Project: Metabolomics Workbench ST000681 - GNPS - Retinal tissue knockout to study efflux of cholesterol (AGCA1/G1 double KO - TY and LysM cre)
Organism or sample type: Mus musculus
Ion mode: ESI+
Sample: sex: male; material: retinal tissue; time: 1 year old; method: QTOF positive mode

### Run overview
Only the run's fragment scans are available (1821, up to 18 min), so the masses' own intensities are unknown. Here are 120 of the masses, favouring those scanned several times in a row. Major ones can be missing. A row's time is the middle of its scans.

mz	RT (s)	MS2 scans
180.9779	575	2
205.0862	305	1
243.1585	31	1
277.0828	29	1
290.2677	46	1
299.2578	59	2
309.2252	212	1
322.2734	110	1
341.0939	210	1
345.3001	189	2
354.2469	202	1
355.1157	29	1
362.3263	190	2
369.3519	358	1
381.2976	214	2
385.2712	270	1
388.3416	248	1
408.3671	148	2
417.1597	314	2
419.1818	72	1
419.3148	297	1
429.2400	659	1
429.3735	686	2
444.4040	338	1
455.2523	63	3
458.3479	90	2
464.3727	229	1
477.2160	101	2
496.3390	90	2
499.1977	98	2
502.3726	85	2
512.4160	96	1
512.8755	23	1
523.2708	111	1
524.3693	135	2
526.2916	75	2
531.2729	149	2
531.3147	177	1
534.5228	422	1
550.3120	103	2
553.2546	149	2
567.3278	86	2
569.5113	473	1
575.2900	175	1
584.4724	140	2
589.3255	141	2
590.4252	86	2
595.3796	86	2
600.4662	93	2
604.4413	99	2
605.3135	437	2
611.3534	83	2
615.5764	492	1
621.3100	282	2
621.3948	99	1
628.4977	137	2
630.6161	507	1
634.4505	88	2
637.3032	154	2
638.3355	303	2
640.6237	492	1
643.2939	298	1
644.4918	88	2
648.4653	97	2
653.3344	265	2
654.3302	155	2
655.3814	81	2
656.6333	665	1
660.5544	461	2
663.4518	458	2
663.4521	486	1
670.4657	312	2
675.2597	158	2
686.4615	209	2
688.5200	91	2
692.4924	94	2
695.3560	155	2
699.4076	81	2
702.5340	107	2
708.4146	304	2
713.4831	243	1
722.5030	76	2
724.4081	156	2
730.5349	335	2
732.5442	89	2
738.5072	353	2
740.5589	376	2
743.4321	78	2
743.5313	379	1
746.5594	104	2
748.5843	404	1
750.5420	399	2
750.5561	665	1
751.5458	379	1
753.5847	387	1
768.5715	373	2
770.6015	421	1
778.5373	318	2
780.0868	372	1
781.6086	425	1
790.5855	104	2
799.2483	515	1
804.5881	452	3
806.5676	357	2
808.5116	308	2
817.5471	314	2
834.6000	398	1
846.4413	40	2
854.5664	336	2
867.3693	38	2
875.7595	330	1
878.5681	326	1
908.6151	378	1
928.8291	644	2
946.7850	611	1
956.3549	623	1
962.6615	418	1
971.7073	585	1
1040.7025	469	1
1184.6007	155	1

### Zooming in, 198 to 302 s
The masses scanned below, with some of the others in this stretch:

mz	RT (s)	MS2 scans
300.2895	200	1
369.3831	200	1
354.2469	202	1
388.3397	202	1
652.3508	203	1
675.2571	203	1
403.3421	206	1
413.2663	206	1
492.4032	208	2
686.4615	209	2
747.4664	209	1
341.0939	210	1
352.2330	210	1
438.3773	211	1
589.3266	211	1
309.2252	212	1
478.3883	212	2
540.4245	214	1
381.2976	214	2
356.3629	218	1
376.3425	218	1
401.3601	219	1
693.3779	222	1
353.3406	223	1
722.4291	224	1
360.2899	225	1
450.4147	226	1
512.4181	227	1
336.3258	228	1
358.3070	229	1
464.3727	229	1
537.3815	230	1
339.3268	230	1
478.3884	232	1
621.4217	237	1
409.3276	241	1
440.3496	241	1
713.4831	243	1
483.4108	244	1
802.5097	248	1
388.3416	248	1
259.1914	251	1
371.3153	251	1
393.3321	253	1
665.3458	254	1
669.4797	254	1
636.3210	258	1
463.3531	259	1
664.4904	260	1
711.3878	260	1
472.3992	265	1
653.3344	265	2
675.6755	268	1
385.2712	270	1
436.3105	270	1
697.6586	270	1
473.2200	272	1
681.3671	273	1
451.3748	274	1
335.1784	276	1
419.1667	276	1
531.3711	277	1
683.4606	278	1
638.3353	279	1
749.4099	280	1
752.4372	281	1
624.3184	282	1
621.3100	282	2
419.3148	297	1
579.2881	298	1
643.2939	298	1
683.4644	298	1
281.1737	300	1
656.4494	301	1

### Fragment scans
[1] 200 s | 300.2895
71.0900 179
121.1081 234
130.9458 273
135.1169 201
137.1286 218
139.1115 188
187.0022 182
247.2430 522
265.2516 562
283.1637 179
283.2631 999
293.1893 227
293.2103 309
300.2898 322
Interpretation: Ion formula C18H38NO2+; adduct and structure open.

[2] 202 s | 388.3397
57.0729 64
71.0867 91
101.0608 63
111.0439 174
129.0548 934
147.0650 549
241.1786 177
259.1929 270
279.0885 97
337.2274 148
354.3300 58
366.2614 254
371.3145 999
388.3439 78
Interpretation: Ion formula probably C22H46NO4+. This ion alone may not settle the call.
Peak assignments: 388.3439 = C22H46NO4+ precursor | 371.3145 = C22H43O4+ | 147.0650 = C6H11O4+ | 129.0548 = C6H9O3+ | 111.0439 = C6H7O2+ | 101.0608 = C5H9O2+ | 71.0867 = C5H11+

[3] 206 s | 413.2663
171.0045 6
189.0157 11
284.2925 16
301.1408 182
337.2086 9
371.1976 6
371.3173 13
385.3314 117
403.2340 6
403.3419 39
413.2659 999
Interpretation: Tentatively Dioctyl Phthalate, CCCCCCCCOC(=O)c1ccccc1C(=O)OCCCCCCCC or a related isomer (C24H38O4, [M+Na]+). Likely class: Benzene and substituted derivatives.
Peak assignments: 413.2659 = C24H38NaO4+ precursor | 301.1408 = C16H22NaO4+ | 189.0157 = C8H6NaO4+

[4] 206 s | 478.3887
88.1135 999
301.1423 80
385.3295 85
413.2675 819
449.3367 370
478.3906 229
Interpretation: Ion formula probably C29H52NO4+. A better scan would help confirm this.

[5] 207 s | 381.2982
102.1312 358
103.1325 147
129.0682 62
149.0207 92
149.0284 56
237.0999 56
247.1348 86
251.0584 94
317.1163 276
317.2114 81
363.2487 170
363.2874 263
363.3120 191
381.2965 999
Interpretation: No formula scored well. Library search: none.

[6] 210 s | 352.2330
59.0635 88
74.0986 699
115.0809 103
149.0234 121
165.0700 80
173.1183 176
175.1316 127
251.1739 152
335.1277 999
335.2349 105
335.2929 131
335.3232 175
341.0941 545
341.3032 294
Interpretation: By mass alone: 173.1183 C9H17O3+. No formula scored well. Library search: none.

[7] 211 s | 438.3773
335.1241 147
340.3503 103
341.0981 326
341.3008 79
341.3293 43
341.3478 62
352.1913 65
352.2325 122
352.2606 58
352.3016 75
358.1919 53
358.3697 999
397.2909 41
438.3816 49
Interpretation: Ion formula probably C23H52NO6+. The call may need more than this one scan.
Peak assignments: 438.3816 = C23H52NO6+ precursor | 358.3697 = C22H48NO2+

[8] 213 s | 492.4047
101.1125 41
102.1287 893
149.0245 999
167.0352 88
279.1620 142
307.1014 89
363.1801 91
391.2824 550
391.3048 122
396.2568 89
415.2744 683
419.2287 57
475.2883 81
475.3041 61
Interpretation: Ion formula probably C30H54NO4+. A better scan would help confirm this.
Peak assignments: 167.0352 = C8H7O4+ | 149.0245 = C8H5O3+ | 102.1287 = C6H16N+

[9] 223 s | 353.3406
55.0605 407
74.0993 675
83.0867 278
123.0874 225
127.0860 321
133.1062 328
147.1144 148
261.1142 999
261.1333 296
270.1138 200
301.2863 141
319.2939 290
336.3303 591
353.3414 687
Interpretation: By mass alone: 83.0867 C6H11+. No formula scored well. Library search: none.

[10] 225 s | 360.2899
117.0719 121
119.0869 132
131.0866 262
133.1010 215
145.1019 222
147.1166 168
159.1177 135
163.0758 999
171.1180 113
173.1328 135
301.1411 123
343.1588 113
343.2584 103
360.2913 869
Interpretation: Ion formula probably C23H38NO2+.
Peak assignments: 360.2913 = C23H38NO2+ precursor | 173.1328 = C13H17+ | 171.1180 = C13H15+ | 163.0758 = C10H11O2+ | 159.1177 = C12H15+ | 147.1166 = C11H15+ | 145.1019 = C11H13+ | 133.1010 = C10H13+ | 131.0866 = C10H11+

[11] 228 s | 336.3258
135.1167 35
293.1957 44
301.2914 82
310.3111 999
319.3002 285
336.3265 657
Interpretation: Ion formula probably C22H42NO+.
Peak assignments: 336.3265 = C22H42NO+ precursor | 319.3002 = C22H39O+ | 310.3111 = C20H40NO+ | 301.2914 = C22H37+

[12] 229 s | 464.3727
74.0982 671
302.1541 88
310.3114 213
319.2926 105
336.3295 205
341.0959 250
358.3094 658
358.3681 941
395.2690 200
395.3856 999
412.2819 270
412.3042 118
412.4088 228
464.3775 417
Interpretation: Ion formula probably C28H50NO4+. A better scan would help confirm this. Much of the strong signal is not assigned to this ion.

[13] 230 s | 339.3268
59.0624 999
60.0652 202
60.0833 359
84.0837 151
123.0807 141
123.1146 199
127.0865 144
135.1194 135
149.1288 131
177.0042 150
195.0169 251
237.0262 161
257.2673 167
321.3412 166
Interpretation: No formula scored well. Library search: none.

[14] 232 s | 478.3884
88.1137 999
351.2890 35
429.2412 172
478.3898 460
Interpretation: Ion formula probably C29H52NO4+. A better scan would help confirm this. Much of the strong signal is not assigned to this ion.

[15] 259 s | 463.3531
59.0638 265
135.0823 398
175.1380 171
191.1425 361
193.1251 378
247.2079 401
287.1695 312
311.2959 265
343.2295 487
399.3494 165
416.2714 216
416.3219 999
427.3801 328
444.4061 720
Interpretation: Losses from the precursor: HCl to 427.3801. No formula scored well. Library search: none.

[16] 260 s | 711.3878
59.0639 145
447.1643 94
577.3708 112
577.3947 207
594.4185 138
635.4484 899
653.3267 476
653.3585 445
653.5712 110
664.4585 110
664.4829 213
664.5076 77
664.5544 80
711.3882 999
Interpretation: No formula scored well. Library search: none.

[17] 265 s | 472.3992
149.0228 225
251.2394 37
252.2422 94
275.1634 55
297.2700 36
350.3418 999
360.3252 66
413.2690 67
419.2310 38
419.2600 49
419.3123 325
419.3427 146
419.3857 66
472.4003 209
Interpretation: Ion formula probably C27H54NO5+. A better scan would help confirm this.
Peak assignments: 472.4003 = C27H54NO5+ precursor | 350.3418 = C23H44NO+

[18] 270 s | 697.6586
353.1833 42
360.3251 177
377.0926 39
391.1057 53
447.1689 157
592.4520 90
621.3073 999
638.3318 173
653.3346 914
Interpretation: Ion formula probably C44H86N2NaO2+. This ion alone may not settle the call. Much of the strong signal is not assigned to this ion.

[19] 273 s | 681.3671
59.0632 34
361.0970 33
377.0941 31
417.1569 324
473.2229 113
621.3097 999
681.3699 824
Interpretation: Tentative formulas, best first: C36H59O8P2+ 0.10. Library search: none.

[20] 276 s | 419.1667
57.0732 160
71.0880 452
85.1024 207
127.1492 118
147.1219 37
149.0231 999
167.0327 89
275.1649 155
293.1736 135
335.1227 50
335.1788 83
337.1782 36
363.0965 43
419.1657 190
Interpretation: By mass alone: 127.1492 C9H19+, 85.1024 C6H13+. No formula scored well. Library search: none.

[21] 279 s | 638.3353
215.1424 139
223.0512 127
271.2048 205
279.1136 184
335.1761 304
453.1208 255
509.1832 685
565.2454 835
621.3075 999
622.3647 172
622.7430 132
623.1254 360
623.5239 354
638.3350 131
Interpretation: Ion formula probably C33H54NO7P2+. This ion alone may not settle the call.

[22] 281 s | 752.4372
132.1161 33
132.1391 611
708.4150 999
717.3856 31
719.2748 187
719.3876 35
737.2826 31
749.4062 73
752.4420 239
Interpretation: By mass alone: 132.1391 C7H18NO+. Tentative formulas, best first: C43H62NO10+ 0.11. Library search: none.

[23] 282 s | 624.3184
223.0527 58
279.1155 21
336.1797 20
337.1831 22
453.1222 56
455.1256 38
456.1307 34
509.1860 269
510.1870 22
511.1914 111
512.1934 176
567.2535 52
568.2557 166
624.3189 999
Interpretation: Tentative formulas, best first: C32H50NO9S+ 0.08. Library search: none.

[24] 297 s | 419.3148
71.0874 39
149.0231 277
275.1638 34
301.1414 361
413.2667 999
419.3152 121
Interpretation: Ion formula C26H43O4+; adduct and structure open. A better scan would help confirm this. Much of the strong signal is not assigned to this ion.

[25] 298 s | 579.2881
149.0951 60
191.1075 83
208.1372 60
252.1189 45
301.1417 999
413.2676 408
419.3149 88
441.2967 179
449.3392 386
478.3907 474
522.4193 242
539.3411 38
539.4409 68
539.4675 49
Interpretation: Ion formula probably C32H44NaO8+. A better scan would help confirm this.
Peak assignments: 301.1417 = C16H22NaO4+ | 191.1075 = C12H15O2+ | 149.0951 = C8H14NaO+

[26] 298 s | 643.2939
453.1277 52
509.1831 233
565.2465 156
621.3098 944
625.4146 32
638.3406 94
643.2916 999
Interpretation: Likely formula C33H50O7P2 ([M+Na]+, ion C33H50NaO7P2+).

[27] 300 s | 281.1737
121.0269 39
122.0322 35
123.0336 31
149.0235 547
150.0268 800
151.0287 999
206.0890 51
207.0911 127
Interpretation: Ion formula probably C16H25O4+. The call may need more than this one scan. Much of the strong signal is not assigned to this ion.

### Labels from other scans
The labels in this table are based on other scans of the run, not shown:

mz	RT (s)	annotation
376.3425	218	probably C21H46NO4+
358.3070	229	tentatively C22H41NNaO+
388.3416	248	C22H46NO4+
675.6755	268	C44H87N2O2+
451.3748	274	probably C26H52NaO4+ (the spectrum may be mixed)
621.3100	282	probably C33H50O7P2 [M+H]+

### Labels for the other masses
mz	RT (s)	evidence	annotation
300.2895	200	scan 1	probably C18H38NO2+
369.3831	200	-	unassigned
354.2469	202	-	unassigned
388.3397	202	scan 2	tentatively C22H46NO4+
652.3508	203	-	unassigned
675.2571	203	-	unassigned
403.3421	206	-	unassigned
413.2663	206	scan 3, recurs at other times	tentatively Dioctyl Phthalate or an isomer, C24H38O4 [M+Na]+, usually a lab contaminant (perhaps background, or a peak's tail)
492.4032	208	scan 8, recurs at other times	tentatively C30H54NO4+ (perhaps background, or a peak's tail)
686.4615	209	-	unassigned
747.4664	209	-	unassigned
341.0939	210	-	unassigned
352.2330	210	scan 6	unassigned
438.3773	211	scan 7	tentatively C23H52NO6+
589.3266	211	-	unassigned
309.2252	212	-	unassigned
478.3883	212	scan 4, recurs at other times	tentatively C29H52NO4+ (perhaps background, or a peak's tail)
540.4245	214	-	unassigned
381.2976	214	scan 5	unassigned
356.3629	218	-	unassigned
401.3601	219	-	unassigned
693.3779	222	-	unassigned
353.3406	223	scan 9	unassigned
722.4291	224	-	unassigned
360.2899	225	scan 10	tentatively C23H38NO2+
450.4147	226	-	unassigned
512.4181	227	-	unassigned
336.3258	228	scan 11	tentatively C22H42NO+
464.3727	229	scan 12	tentatively C28H50NO4+ (the spectrum may be mixed)
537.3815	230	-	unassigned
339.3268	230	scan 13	unassigned
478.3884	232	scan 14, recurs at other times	tentatively C29H52NO4+ (the spectrum may be mixed) (perhaps background, or a peak's tail)
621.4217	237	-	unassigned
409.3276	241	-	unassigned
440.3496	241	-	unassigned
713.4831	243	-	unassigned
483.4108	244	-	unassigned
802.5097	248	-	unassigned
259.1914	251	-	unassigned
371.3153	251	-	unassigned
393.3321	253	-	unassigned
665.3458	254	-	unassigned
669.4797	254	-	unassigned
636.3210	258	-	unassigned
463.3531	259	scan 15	unassigned
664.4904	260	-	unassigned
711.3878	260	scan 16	unassigned
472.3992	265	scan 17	tentatively C27H54NO5+
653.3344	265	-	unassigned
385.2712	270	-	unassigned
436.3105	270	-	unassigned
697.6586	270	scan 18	tentatively C44H86N2NaO2+ (the spectrum may be mixed)
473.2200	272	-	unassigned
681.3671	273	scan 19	unassigned
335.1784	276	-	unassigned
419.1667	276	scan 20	unassigned
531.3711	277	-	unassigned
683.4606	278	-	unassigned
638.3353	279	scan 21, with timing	probably [M+NH4]+ of the molecule that gives 621.3100 (C33H50O7P2)
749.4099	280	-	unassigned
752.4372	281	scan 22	unassigned
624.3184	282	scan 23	unassigned
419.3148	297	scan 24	probably C26H43O4+ (the spectrum may be mixed)
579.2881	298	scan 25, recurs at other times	tentatively C32H44NaO8+ (perhaps background, or a peak's tail)
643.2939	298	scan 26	probably C33H50O7P2 [M+Na]+
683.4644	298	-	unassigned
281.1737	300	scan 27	tentatively C16H25O4+ (the spectrum may be mixed)
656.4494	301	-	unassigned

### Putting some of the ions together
- At 282 s, 2 masses probably come from one molecule, C33H50O7P2: 621.3100 [M+H]+ and 638.3353 [M+NH4]+.